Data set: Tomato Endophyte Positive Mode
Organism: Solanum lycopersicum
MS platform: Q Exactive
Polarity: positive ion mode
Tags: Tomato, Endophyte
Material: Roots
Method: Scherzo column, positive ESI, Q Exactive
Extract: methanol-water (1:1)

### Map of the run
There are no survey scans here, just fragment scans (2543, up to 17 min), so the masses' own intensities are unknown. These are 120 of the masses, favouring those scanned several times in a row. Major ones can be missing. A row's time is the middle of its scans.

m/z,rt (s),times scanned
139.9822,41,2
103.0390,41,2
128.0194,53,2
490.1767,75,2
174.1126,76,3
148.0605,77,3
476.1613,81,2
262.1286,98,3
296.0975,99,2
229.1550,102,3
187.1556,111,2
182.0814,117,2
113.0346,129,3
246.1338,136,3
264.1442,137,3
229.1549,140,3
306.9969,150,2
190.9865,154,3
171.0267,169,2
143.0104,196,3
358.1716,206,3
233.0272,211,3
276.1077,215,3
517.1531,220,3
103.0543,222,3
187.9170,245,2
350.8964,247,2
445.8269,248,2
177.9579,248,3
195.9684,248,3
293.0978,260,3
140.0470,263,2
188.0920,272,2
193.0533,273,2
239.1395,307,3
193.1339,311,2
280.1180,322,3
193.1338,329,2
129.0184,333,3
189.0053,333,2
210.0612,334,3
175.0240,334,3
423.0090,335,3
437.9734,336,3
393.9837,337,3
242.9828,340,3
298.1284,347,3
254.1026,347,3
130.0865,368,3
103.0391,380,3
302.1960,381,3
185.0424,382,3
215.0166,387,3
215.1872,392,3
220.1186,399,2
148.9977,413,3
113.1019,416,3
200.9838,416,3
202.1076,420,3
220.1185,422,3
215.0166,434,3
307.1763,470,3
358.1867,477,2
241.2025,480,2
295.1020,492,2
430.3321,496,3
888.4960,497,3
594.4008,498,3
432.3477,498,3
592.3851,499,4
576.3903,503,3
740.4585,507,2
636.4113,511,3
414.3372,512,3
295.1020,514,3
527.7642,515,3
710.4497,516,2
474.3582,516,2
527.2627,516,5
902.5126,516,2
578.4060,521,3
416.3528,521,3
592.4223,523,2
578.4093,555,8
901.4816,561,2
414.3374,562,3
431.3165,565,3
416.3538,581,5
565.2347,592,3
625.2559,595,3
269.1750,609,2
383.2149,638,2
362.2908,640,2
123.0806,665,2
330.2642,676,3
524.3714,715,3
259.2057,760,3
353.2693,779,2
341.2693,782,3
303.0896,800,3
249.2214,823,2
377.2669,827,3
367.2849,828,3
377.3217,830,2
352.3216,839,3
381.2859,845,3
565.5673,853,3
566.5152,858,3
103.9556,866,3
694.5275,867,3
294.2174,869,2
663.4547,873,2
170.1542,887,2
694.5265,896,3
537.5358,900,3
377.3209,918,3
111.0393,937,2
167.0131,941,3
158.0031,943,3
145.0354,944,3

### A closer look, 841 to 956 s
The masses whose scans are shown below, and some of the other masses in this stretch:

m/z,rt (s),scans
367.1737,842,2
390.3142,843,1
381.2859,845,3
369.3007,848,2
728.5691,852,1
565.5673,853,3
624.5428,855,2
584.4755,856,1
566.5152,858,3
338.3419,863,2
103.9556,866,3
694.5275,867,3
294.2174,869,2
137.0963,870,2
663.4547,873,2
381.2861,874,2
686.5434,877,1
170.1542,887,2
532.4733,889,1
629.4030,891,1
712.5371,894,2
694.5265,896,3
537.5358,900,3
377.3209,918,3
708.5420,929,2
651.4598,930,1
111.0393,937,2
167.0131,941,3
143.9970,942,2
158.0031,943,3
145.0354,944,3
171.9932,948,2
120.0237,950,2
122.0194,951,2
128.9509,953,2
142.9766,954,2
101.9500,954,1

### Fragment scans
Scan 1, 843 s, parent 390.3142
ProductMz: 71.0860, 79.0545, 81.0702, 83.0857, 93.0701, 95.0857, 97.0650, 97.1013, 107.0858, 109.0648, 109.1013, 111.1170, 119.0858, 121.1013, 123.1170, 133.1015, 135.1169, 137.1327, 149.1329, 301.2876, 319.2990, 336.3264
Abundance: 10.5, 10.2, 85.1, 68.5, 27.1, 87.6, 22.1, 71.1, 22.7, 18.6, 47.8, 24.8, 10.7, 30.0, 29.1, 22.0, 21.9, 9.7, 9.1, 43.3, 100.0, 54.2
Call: Fragments with one fitting formula: 149.1329 C11H17+, 137.1327 C10H17+, 135.1169 C10H15+, 133.1015 C10H13+, 123.1170 C9H15+, 121.1013 C9H13+, 119.0858 C9H11+, 111.1170 C8H15+, 109.1013 C8H13+, 109.0648 C7H9O+, 107.0858 C8H11+, 97.1013 C7H13+, 97.0650 C6H9O+, 95.0857 C7H11+, 93.0701 C7H9+, 83.0857 C6H11+, 81.0702 C6H9+, 79.0545 C6H7+, 71.0860 C5H11+. No formula scored well. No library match.

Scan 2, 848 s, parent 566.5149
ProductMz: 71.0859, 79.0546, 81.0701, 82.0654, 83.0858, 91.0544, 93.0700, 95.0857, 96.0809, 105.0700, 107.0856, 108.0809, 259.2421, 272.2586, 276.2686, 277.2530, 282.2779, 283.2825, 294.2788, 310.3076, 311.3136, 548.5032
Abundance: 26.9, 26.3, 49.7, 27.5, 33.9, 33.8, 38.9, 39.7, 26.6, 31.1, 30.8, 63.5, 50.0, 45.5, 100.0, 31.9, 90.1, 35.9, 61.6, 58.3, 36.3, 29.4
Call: Precursor loses H2O to 548.5032. Fragments with one fitting formula: 108.0809 C7H10N+, 107.0856 C8H11+, 105.0700 C8H9+, 96.0809 C6H10N+, 95.0857 C7H11+, 93.0700 C7H9+, 91.0544 C7H7+, 83.0858 C6H11+, 82.0654 C5H8N+, 81.0701 C6H9+, 79.0546 C6H7+, 71.0859 C5H11+. Possible markers: 91.0544 (benzyl or tropylium). No formula scored well. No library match.

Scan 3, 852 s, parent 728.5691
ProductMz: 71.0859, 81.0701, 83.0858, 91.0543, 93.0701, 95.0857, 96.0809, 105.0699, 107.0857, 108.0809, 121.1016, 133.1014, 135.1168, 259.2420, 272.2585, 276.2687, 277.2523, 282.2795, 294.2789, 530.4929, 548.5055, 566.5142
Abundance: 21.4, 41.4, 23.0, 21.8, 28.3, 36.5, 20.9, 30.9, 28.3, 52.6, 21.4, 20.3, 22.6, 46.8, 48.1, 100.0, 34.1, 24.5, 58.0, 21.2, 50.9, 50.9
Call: Probably HexCer 35:2;O3, C41H77NO9, as [M+H]+. Estimated probability 0.88.
Peaks:
m/z 566.5142 C35H68NO4+
m/z 548.5055 C35H66NO3+
m/z 530.4929 C35H64NO2+
m/z 294.2789 C19H36NO+
m/z 282.2795 C18H36NO+
m/z 277.2523 C19H33O+
m/z 276.2687 C19H34N+
m/z 272.2585 C16H34NO2+
m/z 259.2420 C19H31+
m/z 135.1168 C10H15+
m/z 133.1014 C10H13+
m/z 121.1016 C9H13+
m/z 108.0809 C7H10N+
m/z 107.0857 C8H11+
m/z 105.0699 C8H9+
m/z 96.0809 C6H10N+
m/z 95.0857 C7H11+
m/z 93.0701 C7H9+
m/z 91.0543 C7H7+
m/z 83.0858 C6H11+
m/z 81.0701 C6H9+
m/z 71.0859 C5H11+

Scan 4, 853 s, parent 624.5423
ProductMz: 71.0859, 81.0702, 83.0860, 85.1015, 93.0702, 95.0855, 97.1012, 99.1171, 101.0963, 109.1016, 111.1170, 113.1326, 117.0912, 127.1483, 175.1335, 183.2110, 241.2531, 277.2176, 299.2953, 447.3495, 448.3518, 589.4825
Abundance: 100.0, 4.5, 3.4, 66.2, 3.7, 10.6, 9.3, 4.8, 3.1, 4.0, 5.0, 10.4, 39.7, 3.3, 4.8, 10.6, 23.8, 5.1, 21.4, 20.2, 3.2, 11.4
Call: Fragments with one fitting formula: 117.0912 C6H13O2+, 113.1326 C8H17+, 97.1012 C7H13+, 95.0855 C7H11+, 85.1015 C6H13+, 71.0859 C5H11+. No formula scored well. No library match.

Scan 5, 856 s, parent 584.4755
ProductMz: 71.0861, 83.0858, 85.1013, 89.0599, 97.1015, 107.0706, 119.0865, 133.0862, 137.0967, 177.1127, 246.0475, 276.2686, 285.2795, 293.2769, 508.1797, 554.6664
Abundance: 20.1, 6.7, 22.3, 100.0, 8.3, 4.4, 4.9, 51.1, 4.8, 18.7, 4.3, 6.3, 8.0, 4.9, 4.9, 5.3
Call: Tentatively CCCCCCCCCCCCCCOCCOCCOCCOCCOCCOCCOCCOCCO or a related isomer (C30H62O9, [M+NH4]+). Estimated probability 0.58. Class: Organooxygen compounds.
Peaks:
m/z 285.2795 C18H37O2+
m/z 276.2686 C19H34N+
m/z 177.1127 C8H17O4+
m/z 137.0967 C9H13O+
m/z 133.0862 C6H13O3+
m/z 119.0865 C9H11+
m/z 107.0706 C4H11O3+
m/z 97.1015 C7H13+
m/z 89.0599 C4H9O2+
m/z 85.1013 C6H13+
m/z 83.0858 C6H11+
m/z 71.0861 C5H11+

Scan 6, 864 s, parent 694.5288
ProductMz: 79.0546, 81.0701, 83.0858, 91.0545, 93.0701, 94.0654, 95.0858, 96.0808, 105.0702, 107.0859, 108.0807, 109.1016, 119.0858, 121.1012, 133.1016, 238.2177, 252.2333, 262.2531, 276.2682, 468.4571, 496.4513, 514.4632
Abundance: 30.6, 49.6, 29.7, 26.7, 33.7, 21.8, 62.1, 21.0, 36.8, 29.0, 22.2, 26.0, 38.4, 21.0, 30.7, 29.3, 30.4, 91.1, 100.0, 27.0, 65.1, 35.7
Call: Tentatively the lipid HexCer 34:4;O2 (C40H71NO8, [M+H]+). Estimated probability 0.63.
Peaks:
m/z 514.4632 C34H60NO2+
m/z 496.4513 C34H58NO+
m/z 468.4571 C33H58N+
m/z 276.2682 C19H34N+
m/z 262.2531 C18H32N+
m/z 252.2333 C16H30NO+
m/z 238.2177 C15H28NO+
m/z 133.1016 C10H13+
m/z 121.1012 C9H13+
m/z 119.0858 C9H11+
m/z 109.1016 C8H13+
m/z 108.0807 C7H10N+
m/z 107.0859 C8H11+
m/z 105.0702 C8H9+
m/z 96.0808 C6H10N+
m/z 95.0858 C7H11+
m/z 94.0654 C6H8N+
m/z 93.0701 C7H9+
m/z 91.0545 C7H7+
m/z 83.0858 C6H11+
m/z 81.0701 C6H9+
m/z 79.0546 C6H7+

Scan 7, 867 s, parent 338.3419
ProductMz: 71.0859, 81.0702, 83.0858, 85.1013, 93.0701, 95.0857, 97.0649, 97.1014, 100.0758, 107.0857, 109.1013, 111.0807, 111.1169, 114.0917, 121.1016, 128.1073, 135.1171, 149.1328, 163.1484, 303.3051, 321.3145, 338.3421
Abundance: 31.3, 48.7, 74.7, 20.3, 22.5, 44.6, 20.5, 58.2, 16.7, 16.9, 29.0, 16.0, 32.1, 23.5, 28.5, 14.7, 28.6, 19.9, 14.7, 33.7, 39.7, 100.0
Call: C22H44NO+; most likely C22H43NO as [M+H]+. No structure assigned. Estimated probability 0.97.
Peaks:
m/z 338.3421 C22H44NO+ (precursor)
m/z 321.3145 C22H41O+ (loss of NH3)
m/z 303.3051 C22H39+ (loss of H2O + NH3)
m/z 163.1484 C12H19+
m/z 149.1328 C11H17+
m/z 135.1171 C10H15+
m/z 128.1073 C7H14NO+
m/z 121.1016 C9H13+
m/z 114.0917 C6H12NO+
m/z 111.1169 C8H15+
m/z 111.0807 C7H11O+
m/z 109.1013 C8H13+
m/z 107.0857 C8H11+
m/z 100.0758 C5H10NO+
m/z 97.1014 C7H13+
m/z 97.0649 C6H9O+
m/z 95.0857 C7H11+
m/z 93.0701 C7H9+
m/z 85.1013 C6H13+
m/z 83.0858 C6H11+
m/z 81.0702 C6H9+
m/z 71.0859 C5H11+

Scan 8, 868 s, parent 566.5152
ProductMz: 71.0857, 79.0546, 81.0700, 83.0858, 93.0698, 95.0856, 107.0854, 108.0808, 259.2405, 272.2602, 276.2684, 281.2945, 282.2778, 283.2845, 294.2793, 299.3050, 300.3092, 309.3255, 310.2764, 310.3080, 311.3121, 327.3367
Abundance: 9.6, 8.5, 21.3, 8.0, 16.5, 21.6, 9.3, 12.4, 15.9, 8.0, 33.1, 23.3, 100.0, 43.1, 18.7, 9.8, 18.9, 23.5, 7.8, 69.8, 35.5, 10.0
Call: Best ion formula, uncertain: C35H68NO4+.

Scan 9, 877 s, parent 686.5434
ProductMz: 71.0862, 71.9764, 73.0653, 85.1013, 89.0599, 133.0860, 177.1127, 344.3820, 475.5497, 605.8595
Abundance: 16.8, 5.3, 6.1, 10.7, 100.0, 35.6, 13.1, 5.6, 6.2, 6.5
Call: Tentatively CCCCCCCCCCCCCCCOCCOCCOCCOCCOCCOCCOCCOCCOCCOCCO or a related isomer (C35H72O11, [M+NH4]+). Estimated probability 0.52. Class: Organooxygen compounds. This scan alone may not settle the call.
Ranked candidates for C35H72O11 [M+NH4]+:
0.33 CCCCCCCCCCCCCCCOCCOCCOCCOCCOCCOCCOCCOCCOCCOCCO
0.67 something else
Peaks:
m/z 177.1127 C8H17O4+
m/z 133.0860 C6H13O3+
m/z 89.0599 C4H9O2+
m/z 85.1013 C6H13+
m/z 73.0653 C4H9O+
m/z 71.0862 C5H11+

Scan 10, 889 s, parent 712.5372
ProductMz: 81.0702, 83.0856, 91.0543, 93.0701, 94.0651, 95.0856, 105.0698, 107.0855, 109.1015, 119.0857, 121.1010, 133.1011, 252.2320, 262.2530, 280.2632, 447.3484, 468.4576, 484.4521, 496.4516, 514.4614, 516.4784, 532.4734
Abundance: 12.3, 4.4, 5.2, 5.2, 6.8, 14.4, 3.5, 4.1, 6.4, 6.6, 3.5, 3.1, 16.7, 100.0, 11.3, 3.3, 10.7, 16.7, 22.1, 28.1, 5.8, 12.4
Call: Probably HexCer 34:3;O3, C40H73NO9, as [M+H]+. Estimated probability 0.85.
Peaks:
m/z 532.4734 C34H62NO3+
m/z 516.4784 C34H62NO2+
m/z 514.4614 C34H60NO2+
m/z 484.4521 C33H58NO+
m/z 468.4576 C33H58N+
m/z 280.2632 C18H34NO+
m/z 262.2530 C18H32N+
m/z 252.2320 C16H30NO+
m/z 119.0857 C9H11+
m/z 109.1015 C8H13+
m/z 107.0855 C8H11+
m/z 95.0856 C7H11+
m/z 94.0651 C6H8N+
m/z 93.0701 C7H9+
m/z 91.0543 C7H7+
m/z 83.0856 C6H11+
m/z 81.0702 C6H9+

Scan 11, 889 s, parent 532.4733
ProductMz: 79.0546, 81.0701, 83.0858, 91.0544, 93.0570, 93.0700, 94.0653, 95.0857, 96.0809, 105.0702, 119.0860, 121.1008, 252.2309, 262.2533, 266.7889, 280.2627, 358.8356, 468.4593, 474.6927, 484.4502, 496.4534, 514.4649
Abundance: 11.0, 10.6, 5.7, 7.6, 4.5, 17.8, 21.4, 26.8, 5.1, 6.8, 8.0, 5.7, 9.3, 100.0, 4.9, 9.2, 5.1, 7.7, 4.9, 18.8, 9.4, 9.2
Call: Tentatively the lipid Cer 34:4;O2 (C34H61NO3, [M+H]+). Estimated probability 0.55.
Peaks:
m/z 514.4649 C34H60NO2+ (loss of H2O)
m/z 496.4534 C34H58NO+ (loss of 2 H2O)
m/z 484.4502 C33H58NO+ (loss of CH4O2)
m/z 468.4593 C33H58N+ (loss of CH2O2 + H2O)
m/z 280.2627 C18H34NO+
m/z 262.2533 C18H32N+
m/z 121.1008 C9H13+
m/z 119.0860 C9H11+
m/z 105.0702 C8H9+
m/z 96.0809 C6H10N+
m/z 95.0857 C7H11+
m/z 94.0653 C6H8N+
m/z 93.0700 C7H9+
m/z 91.0544 C7H7+
m/z 83.0858 C6H11+
m/z 81.0701 C6H9+
m/z 79.0546 C6H7+

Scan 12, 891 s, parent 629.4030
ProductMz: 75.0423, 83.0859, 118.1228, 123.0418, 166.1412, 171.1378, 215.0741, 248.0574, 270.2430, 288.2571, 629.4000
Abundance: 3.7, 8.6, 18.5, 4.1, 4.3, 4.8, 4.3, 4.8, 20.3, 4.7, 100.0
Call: Fragments with one fitting formula: 118.1228 C6H16NO+, 83.0859 C6H11+. No formula scored well. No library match.

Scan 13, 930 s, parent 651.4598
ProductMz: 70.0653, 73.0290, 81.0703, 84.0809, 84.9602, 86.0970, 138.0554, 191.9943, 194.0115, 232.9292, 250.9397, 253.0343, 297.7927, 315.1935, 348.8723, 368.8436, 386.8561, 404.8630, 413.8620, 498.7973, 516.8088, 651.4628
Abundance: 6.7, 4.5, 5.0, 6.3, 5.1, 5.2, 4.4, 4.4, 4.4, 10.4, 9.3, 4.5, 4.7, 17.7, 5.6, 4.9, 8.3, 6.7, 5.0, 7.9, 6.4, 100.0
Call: Fragments with one fitting formula: 138.0554 C7H8NO2+, 86.0970 C5H12N+, 84.0809 C5H10N+, 81.0703 C6H9+, 73.0290 C3H5O2+, 70.0653 C4H8N+. Possible markers: 86.0970 (leucine or isoleucine immonium), 84.0809 (lysine or pipecolate immonium), 70.0653 (proline immonium). No formula scored well. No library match.

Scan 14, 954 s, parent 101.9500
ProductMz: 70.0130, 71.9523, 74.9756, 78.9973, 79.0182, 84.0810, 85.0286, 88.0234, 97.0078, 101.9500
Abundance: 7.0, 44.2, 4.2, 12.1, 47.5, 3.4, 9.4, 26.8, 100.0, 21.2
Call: No formula scored well. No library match.

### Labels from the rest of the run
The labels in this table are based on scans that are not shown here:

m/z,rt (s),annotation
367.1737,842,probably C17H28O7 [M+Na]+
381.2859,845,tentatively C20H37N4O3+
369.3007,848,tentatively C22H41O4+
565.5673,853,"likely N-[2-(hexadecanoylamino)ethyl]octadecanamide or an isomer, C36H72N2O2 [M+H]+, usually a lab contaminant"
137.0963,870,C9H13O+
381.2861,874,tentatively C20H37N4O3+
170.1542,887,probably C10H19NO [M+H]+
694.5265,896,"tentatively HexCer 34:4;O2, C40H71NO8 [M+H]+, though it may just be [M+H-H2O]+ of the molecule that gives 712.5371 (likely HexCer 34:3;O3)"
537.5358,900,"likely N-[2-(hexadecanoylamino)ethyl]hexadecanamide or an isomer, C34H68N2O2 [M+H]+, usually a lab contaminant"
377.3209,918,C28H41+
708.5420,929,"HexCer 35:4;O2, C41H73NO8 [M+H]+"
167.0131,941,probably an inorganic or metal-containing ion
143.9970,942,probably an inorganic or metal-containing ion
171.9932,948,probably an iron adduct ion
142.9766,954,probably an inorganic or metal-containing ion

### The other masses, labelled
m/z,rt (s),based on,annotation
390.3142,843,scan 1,not assigned
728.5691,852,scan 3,"likely HexCer 35:2;O3, C41H77NO9 [M+H]+"
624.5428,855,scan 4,not assigned
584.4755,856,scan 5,"tentatively CCCCCCCCCCCCCCOCCOCCOCCOCCOCCOCCOCCOCCO or an isomer, C30H62O9 [M+NH4]+, usually a lab contaminant"
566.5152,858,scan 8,tentatively C35H68NO4+
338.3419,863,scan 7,probably C22H43NO [M+H]+
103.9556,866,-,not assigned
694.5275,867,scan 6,"tentatively HexCer 34:4;O2, C40H71NO8 [M+H]+"
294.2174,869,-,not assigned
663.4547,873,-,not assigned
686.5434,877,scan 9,"tentatively CCCCCCCCCCCCCCCOCCOCCOCCOCCOCCOCCOCCOCCOCCOCCO or an isomer, C35H72O11 [M+NH4]+, usually a lab contaminant"
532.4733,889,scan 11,"tentatively Cer 34:4;O2, C34H61NO3 [M+H]+"
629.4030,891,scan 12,not assigned
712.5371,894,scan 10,"likely HexCer 34:3;O3, C40H73NO9 [M+H]+"
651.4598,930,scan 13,not assigned
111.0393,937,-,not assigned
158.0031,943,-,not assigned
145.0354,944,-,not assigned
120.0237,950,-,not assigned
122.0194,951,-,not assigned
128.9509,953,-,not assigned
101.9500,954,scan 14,not assigned